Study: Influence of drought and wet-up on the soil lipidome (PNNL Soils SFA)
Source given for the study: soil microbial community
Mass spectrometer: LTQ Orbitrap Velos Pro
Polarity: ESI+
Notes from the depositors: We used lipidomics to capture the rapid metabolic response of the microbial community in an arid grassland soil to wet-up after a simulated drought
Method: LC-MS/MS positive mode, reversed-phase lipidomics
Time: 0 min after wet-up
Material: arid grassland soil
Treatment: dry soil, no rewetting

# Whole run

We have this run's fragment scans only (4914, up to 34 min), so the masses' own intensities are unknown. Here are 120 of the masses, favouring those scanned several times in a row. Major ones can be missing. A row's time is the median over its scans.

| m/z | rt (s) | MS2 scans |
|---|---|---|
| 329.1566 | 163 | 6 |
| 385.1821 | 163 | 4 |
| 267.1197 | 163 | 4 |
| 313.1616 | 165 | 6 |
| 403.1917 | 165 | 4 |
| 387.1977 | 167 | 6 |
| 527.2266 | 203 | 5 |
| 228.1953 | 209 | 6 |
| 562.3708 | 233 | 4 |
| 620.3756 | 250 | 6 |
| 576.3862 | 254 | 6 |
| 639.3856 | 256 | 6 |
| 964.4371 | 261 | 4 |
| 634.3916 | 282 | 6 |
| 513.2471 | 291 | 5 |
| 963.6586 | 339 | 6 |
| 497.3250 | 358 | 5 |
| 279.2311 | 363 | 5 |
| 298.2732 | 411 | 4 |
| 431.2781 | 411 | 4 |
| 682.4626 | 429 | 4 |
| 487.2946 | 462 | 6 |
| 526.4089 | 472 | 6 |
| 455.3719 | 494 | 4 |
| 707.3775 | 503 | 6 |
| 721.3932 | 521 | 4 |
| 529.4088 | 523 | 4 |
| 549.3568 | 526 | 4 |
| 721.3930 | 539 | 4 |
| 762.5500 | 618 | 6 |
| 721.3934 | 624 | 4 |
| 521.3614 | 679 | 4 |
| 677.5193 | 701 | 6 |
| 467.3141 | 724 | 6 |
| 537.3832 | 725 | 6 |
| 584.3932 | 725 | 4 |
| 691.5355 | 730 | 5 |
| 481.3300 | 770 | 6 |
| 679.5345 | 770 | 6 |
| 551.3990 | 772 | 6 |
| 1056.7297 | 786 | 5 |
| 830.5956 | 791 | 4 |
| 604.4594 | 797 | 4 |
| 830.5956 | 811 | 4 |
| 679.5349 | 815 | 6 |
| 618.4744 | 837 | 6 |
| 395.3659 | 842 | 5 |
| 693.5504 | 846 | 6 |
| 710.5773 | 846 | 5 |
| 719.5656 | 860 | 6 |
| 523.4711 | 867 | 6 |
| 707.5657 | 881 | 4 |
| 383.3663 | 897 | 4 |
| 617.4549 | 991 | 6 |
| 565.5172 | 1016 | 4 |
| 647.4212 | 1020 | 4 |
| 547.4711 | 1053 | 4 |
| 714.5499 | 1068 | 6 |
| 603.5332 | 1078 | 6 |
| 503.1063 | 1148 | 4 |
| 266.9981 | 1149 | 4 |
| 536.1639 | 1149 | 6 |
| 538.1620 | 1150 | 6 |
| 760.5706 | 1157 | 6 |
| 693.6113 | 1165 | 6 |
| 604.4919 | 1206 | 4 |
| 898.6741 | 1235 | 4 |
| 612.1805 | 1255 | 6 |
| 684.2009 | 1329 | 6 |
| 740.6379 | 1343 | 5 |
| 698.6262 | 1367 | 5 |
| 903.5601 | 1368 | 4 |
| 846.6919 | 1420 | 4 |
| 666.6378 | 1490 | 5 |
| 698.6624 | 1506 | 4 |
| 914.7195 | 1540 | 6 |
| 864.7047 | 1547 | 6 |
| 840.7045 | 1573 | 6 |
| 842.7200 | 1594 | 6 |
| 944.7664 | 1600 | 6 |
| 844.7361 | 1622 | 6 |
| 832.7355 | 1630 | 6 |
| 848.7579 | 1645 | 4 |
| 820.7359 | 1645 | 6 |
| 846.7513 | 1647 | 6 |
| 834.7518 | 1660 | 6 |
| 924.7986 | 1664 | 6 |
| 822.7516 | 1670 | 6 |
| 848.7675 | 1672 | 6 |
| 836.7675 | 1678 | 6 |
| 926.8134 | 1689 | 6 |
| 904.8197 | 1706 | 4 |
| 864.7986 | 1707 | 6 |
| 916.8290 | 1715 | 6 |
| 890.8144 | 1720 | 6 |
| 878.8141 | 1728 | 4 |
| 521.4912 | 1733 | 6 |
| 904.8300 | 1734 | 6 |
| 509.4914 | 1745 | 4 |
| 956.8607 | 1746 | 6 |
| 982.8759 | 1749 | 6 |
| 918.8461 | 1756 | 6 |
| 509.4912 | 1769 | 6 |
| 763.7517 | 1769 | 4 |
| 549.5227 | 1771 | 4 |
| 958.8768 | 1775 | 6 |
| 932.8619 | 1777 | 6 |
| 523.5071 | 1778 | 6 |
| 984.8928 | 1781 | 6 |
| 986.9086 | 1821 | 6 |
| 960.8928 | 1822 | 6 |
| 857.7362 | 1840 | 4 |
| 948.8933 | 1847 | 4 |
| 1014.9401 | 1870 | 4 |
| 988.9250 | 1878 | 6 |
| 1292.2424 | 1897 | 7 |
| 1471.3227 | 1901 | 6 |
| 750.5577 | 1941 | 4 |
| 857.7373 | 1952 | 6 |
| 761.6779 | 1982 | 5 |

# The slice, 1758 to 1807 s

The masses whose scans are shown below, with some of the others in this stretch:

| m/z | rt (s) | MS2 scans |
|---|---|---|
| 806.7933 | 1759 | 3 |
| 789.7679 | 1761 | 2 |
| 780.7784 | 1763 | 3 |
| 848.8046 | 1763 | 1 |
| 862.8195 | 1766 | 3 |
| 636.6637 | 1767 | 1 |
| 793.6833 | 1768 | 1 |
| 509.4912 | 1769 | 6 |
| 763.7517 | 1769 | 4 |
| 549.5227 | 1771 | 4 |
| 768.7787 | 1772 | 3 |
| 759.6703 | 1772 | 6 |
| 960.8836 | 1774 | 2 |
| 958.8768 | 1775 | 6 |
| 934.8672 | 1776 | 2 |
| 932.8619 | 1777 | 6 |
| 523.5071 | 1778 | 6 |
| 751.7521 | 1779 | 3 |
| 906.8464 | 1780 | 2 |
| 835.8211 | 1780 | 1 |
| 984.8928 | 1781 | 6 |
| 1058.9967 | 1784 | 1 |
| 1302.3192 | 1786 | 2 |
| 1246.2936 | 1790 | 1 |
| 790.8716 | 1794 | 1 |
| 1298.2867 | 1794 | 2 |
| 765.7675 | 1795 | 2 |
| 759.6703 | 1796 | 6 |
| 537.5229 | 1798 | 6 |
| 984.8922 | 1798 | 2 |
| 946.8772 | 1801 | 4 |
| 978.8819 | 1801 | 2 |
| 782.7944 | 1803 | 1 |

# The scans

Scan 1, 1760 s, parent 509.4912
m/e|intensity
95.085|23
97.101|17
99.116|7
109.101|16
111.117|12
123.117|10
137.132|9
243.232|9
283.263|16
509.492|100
Tentative composition C33H65O3+. Possibly formed in the source.
Peak formulas, by exact mass:
95.085 = C7H11+
97.101 = C7H13+
99.116 = C7H15+
109.101 = C8H13+
111.117 = C8H15+
123.117 = C9H15+
137.132 = C10H17+
243.232 = C15H31O2+
283.263 = C18H35O2+
509.492 = C33H65O3+ (precursor)

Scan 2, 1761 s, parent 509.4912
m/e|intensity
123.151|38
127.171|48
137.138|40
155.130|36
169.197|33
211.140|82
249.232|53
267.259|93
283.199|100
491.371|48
Tentative composition C33H65O3+. This scan alone may not settle the call. Some main peaks are unassigned, so the spectrum may be mixed.

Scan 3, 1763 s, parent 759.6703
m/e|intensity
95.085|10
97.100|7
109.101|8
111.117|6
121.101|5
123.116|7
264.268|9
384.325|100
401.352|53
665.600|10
Fragments with one fitting formula: 123.116 C9H15+, 121.101 C9H13+, 111.117 C8H15+, 109.101 C8H13+, 97.100 C7H13+, 95.085 C7H11+. Tentative formulas, best first: C44H92N2O5P+, score 0.12.

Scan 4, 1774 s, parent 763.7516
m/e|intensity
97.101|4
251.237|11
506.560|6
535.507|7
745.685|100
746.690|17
Tentative composition C50H99O4+. This scan alone may not settle the call.

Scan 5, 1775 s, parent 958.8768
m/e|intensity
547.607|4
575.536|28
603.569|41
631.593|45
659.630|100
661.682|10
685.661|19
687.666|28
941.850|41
Tentative composition C61H116NO6+.
Peak formulas, by exact mass:
575.536 = C38H71O3+
603.569 = C40H75O3+
659.630 = C44H83O3+
661.682 = C45H89O2+
687.666 = C46H87O3+
941.850 = C61H113O6+

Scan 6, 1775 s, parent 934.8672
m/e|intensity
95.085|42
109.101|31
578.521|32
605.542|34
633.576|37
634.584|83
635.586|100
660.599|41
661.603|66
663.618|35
Ion formula C59H114NO6+; adduct and structure open. What was isolated is the M+2 isotope of that ion.

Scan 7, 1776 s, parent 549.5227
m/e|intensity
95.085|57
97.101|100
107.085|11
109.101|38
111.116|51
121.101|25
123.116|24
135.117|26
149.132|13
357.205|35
Tentative composition C36H69O3+.
Peak formulas, by exact mass:
95.085 = C7H11+
97.101 = C7H13+
107.085 = C8H11+
109.101 = C8H13+
111.116 = C8H15+
121.101 = C9H13+
123.116 = C9H15+
135.117 = C10H15+
149.132 = C11H17+

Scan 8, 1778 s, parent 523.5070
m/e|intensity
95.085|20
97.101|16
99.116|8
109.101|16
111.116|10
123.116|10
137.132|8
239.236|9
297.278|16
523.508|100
Tentative composition C34H67O3+. This scan alone may not settle the call.
Peak formulas, by exact mass:
95.085 = C7H11+
97.101 = C7H13+
99.116 = C7H15+
109.101 = C8H13+
111.116 = C8H15+
123.116 = C9H15+
137.132 = C10H17+
239.236 = C16H31O+
297.278 = C19H37O2+
523.508 = C34H67O3+ (precursor)

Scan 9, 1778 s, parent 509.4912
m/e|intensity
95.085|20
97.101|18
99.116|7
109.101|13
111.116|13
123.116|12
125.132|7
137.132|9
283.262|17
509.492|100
Tentative composition C33H65O3+.
Peak formulas, by exact mass:
95.085 = C7H11+
97.101 = C7H13+
99.116 = C7H15+
109.101 = C8H13+
111.116 = C8H15+
123.116 = C9H15+
125.132 = C9H17+
137.132 = C10H17+
283.262 = C18H35O2+
509.492 = C33H65O3+ (precursor)

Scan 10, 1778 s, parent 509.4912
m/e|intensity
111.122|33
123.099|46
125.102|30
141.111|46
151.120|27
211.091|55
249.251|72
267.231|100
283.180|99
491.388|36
Tentative composition C33H65O3+. This scan alone may not settle the call. Some main peaks are unassigned, so the spectrum may be mixed.

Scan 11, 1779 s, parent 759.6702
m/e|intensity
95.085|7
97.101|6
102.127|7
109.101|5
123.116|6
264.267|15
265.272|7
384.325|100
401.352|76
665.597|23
Fragments with one fitting formula: 123.116 C9H15+, 102.127 C6H16N+, 97.101 C7H13+, 95.085 C7H11+. Tentative formulas, best first: C44H92N2O5P+, score 0.18; C51H87N2O2+, score 0.11.

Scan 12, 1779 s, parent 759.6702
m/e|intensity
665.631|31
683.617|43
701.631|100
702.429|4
Tentative formulas, best first: C44H92N2O5P+, score 0.08.

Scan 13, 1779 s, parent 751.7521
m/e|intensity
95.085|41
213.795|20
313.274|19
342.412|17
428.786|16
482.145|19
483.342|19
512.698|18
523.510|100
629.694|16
Tentative composition C49H99O4+. This scan alone may not settle the call.
Peak formulas, by exact mass:
95.085 = C7H11+
313.274 = C19H37O3+
523.510 = C34H67O3+
629.694 = C45H89+

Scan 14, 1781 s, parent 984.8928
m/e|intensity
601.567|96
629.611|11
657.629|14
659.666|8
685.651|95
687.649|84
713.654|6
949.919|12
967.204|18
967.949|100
Ion formula C63H118NO6+; adduct and structure open.

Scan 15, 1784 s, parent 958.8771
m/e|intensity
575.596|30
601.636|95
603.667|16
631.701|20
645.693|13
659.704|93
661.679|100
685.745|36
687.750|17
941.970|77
Tentative composition C61H116NO6+.

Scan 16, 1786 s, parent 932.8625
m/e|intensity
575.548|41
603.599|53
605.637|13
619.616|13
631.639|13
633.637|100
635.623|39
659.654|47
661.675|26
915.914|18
Tentative composition C59H114NO6+.

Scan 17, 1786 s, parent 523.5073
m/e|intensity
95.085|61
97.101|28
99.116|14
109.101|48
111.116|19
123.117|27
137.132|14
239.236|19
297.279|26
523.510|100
Tentative composition C34H67O3+. This scan alone may not settle the call.
Peak formulas, by exact mass:
95.085 = C7H11+
97.101 = C7H13+
99.116 = C7H15+
109.101 = C8H13+
111.116 = C8H15+
123.117 = C9H15+
137.132 = C10H17+
239.236 = C16H31O+
297.279 = C19H37O2+
523.510 = C34H67O3+ (precursor)

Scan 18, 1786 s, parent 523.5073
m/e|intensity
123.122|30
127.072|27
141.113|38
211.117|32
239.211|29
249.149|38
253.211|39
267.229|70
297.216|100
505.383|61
Tentative composition C34H67O3+. This scan alone may not settle the call.

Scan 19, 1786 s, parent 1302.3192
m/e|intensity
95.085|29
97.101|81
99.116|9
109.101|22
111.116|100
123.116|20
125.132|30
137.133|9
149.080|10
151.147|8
Fragments with one fitting formula: 151.147 C11H19+, 137.133 C10H17+, 125.132 C9H17+, 123.116 C9H15+, 111.116 C8H15+, 109.101 C8H13+, 99.116 C7H15+, 97.101 C7H13+, 95.085 C7H11+.

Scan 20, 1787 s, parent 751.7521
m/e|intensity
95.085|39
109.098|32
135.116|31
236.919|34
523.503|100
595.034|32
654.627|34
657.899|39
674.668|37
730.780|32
Tentative composition C49H99O4+. This scan alone may not settle the call.

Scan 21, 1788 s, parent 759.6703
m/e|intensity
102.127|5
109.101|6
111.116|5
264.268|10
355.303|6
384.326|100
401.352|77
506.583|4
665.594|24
Fragments with one fitting formula: 111.116 C8H15+, 109.101 C8H13+, 102.127 C6H16N+. Tentative formulas, best first: C51H87N2O2+, score 0.13.

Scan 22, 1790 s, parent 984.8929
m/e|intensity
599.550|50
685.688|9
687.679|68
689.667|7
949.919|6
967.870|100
Tentative composition C63H118NO6+.

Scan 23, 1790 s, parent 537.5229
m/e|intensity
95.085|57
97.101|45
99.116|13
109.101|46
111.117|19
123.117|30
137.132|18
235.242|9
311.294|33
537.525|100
Tentative formulas, best first: C35H69O3+, score 0.78. Top candidate: [M+H]+ of C35H68O3. If C35H69O3+: fragments: 311.294 C20H39O2+, 235.242 C17H31+, 137.132 C10H17+, 123.117 C9H15+, 111.117 C8H15+, 109.101 C8H13+, 99.116 C7H15+, 97.101 C7H13+, 95.085 C7H11+.

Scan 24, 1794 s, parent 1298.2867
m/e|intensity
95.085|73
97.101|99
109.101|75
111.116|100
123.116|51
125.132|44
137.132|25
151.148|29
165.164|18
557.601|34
Fragments with one fitting formula: 165.164 C12H21+, 151.148 C11H19+, 137.132 C10H17+, 125.132 C9H17+, 123.116 C9H15+, 111.116 C8H15+, 109.101 C8H13+, 97.101 C7H13+, 95.085 C7H11+.

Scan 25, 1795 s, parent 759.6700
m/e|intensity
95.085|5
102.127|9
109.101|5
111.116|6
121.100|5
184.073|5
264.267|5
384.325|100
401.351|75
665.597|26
Fragments with one fitting formula: 111.116 C8H15+, 109.101 C8H13+, 102.127 C6H16N+.

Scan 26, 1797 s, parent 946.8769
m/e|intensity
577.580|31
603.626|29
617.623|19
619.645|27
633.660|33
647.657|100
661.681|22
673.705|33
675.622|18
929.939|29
Tentative composition C60H116NO6+. Class: Glycerolipids.
Peak formulas, by exact mass:
617.623 = C42H81O2+
661.681 = C45H89O2+

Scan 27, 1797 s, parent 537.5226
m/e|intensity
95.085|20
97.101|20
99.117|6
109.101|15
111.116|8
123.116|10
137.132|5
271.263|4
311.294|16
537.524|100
Tentative formulas, best first: C35H69O3+, score 0.78. Top candidate: [M+H]+ of C35H68O3. If C35H69O3+: fragment formulas: 311.294 C20H39O2+, 271.263 C17H35O2+, 137.132 C10H17+, 123.116 C9H15+, 111.116 C8H15+, 109.101 C8H13+, 99.117 C7H15+, 97.101 C7H13+, 95.085 C7H11+.

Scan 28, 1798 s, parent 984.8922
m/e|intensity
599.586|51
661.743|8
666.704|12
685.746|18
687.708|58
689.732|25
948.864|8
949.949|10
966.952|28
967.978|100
Tentative composition C63H118NO6+.

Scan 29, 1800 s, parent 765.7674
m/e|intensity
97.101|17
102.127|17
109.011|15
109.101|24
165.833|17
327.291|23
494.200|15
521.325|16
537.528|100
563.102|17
Tentative composition C50H101O4+. This scan alone may not settle the call.

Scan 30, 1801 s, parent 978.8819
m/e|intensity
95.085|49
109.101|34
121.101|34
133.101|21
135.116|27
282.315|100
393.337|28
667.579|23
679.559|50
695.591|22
Fragments with one fitting formula: 135.116 C10H15+, 133.101 C10H13+, 121.101 C9H13+, 109.101 C8H13+, 95.085 C7H11+.

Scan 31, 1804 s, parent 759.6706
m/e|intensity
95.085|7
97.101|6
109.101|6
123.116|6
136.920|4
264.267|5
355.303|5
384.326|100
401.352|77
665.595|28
Fragments with one fitting formula: 123.116 C9H15+, 109.101 C8H13+, 97.101 C7H13+, 95.085 C7H11+.

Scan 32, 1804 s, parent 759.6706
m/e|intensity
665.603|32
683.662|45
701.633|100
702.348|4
Tentative formulas, best first: C44H92N2O5P+, score 0.10.

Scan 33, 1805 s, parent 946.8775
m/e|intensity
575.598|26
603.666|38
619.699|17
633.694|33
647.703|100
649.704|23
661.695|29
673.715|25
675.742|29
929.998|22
Tentative composition C60H116NO6+.

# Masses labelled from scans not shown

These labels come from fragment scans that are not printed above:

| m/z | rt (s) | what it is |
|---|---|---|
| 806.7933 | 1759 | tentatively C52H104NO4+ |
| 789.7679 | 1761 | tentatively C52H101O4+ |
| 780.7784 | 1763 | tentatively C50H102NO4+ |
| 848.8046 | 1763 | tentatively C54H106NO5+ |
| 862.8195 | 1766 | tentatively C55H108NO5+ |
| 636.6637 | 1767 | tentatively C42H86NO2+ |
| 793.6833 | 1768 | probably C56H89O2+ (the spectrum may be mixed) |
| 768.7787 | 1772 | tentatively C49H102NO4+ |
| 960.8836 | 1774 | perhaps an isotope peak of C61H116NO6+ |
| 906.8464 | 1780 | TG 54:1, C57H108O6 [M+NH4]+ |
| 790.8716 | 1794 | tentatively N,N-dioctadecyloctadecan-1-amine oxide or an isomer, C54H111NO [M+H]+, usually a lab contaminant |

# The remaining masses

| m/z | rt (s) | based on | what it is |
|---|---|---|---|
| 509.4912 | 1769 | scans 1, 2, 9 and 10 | tentatively C33H65O3+ |
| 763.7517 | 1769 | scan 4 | tentatively C50H99O4+ |
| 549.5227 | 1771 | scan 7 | tentatively C36H69O3+ |
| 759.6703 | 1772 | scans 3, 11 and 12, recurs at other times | unassigned (perhaps background, or a peak's tail) |
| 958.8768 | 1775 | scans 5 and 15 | tentatively C61H116NO6+ |
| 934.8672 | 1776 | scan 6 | perhaps an isotope peak of C59H114NO6+ |
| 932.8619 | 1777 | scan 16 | tentatively C59H114NO6+ |
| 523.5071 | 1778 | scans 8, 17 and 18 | tentatively C34H67O3+ |
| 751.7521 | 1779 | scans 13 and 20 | tentatively C49H99O4+ |
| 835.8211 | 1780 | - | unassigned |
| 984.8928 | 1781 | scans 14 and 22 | probably C63H118NO6+ |
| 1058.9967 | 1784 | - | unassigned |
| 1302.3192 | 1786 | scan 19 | unassigned |
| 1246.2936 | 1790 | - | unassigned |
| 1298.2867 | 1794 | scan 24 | unassigned |
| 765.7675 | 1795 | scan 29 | tentatively C50H101O4+ |
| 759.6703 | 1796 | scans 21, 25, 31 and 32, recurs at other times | unassigned (perhaps background, or a peak's tail) |
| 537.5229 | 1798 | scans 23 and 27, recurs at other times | unassigned (perhaps background, or a peak's tail) |
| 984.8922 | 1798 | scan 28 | tentatively C63H118NO6+ |
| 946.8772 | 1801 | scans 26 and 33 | tentatively C60H116NO6+ |
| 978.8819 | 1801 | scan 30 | unassigned |
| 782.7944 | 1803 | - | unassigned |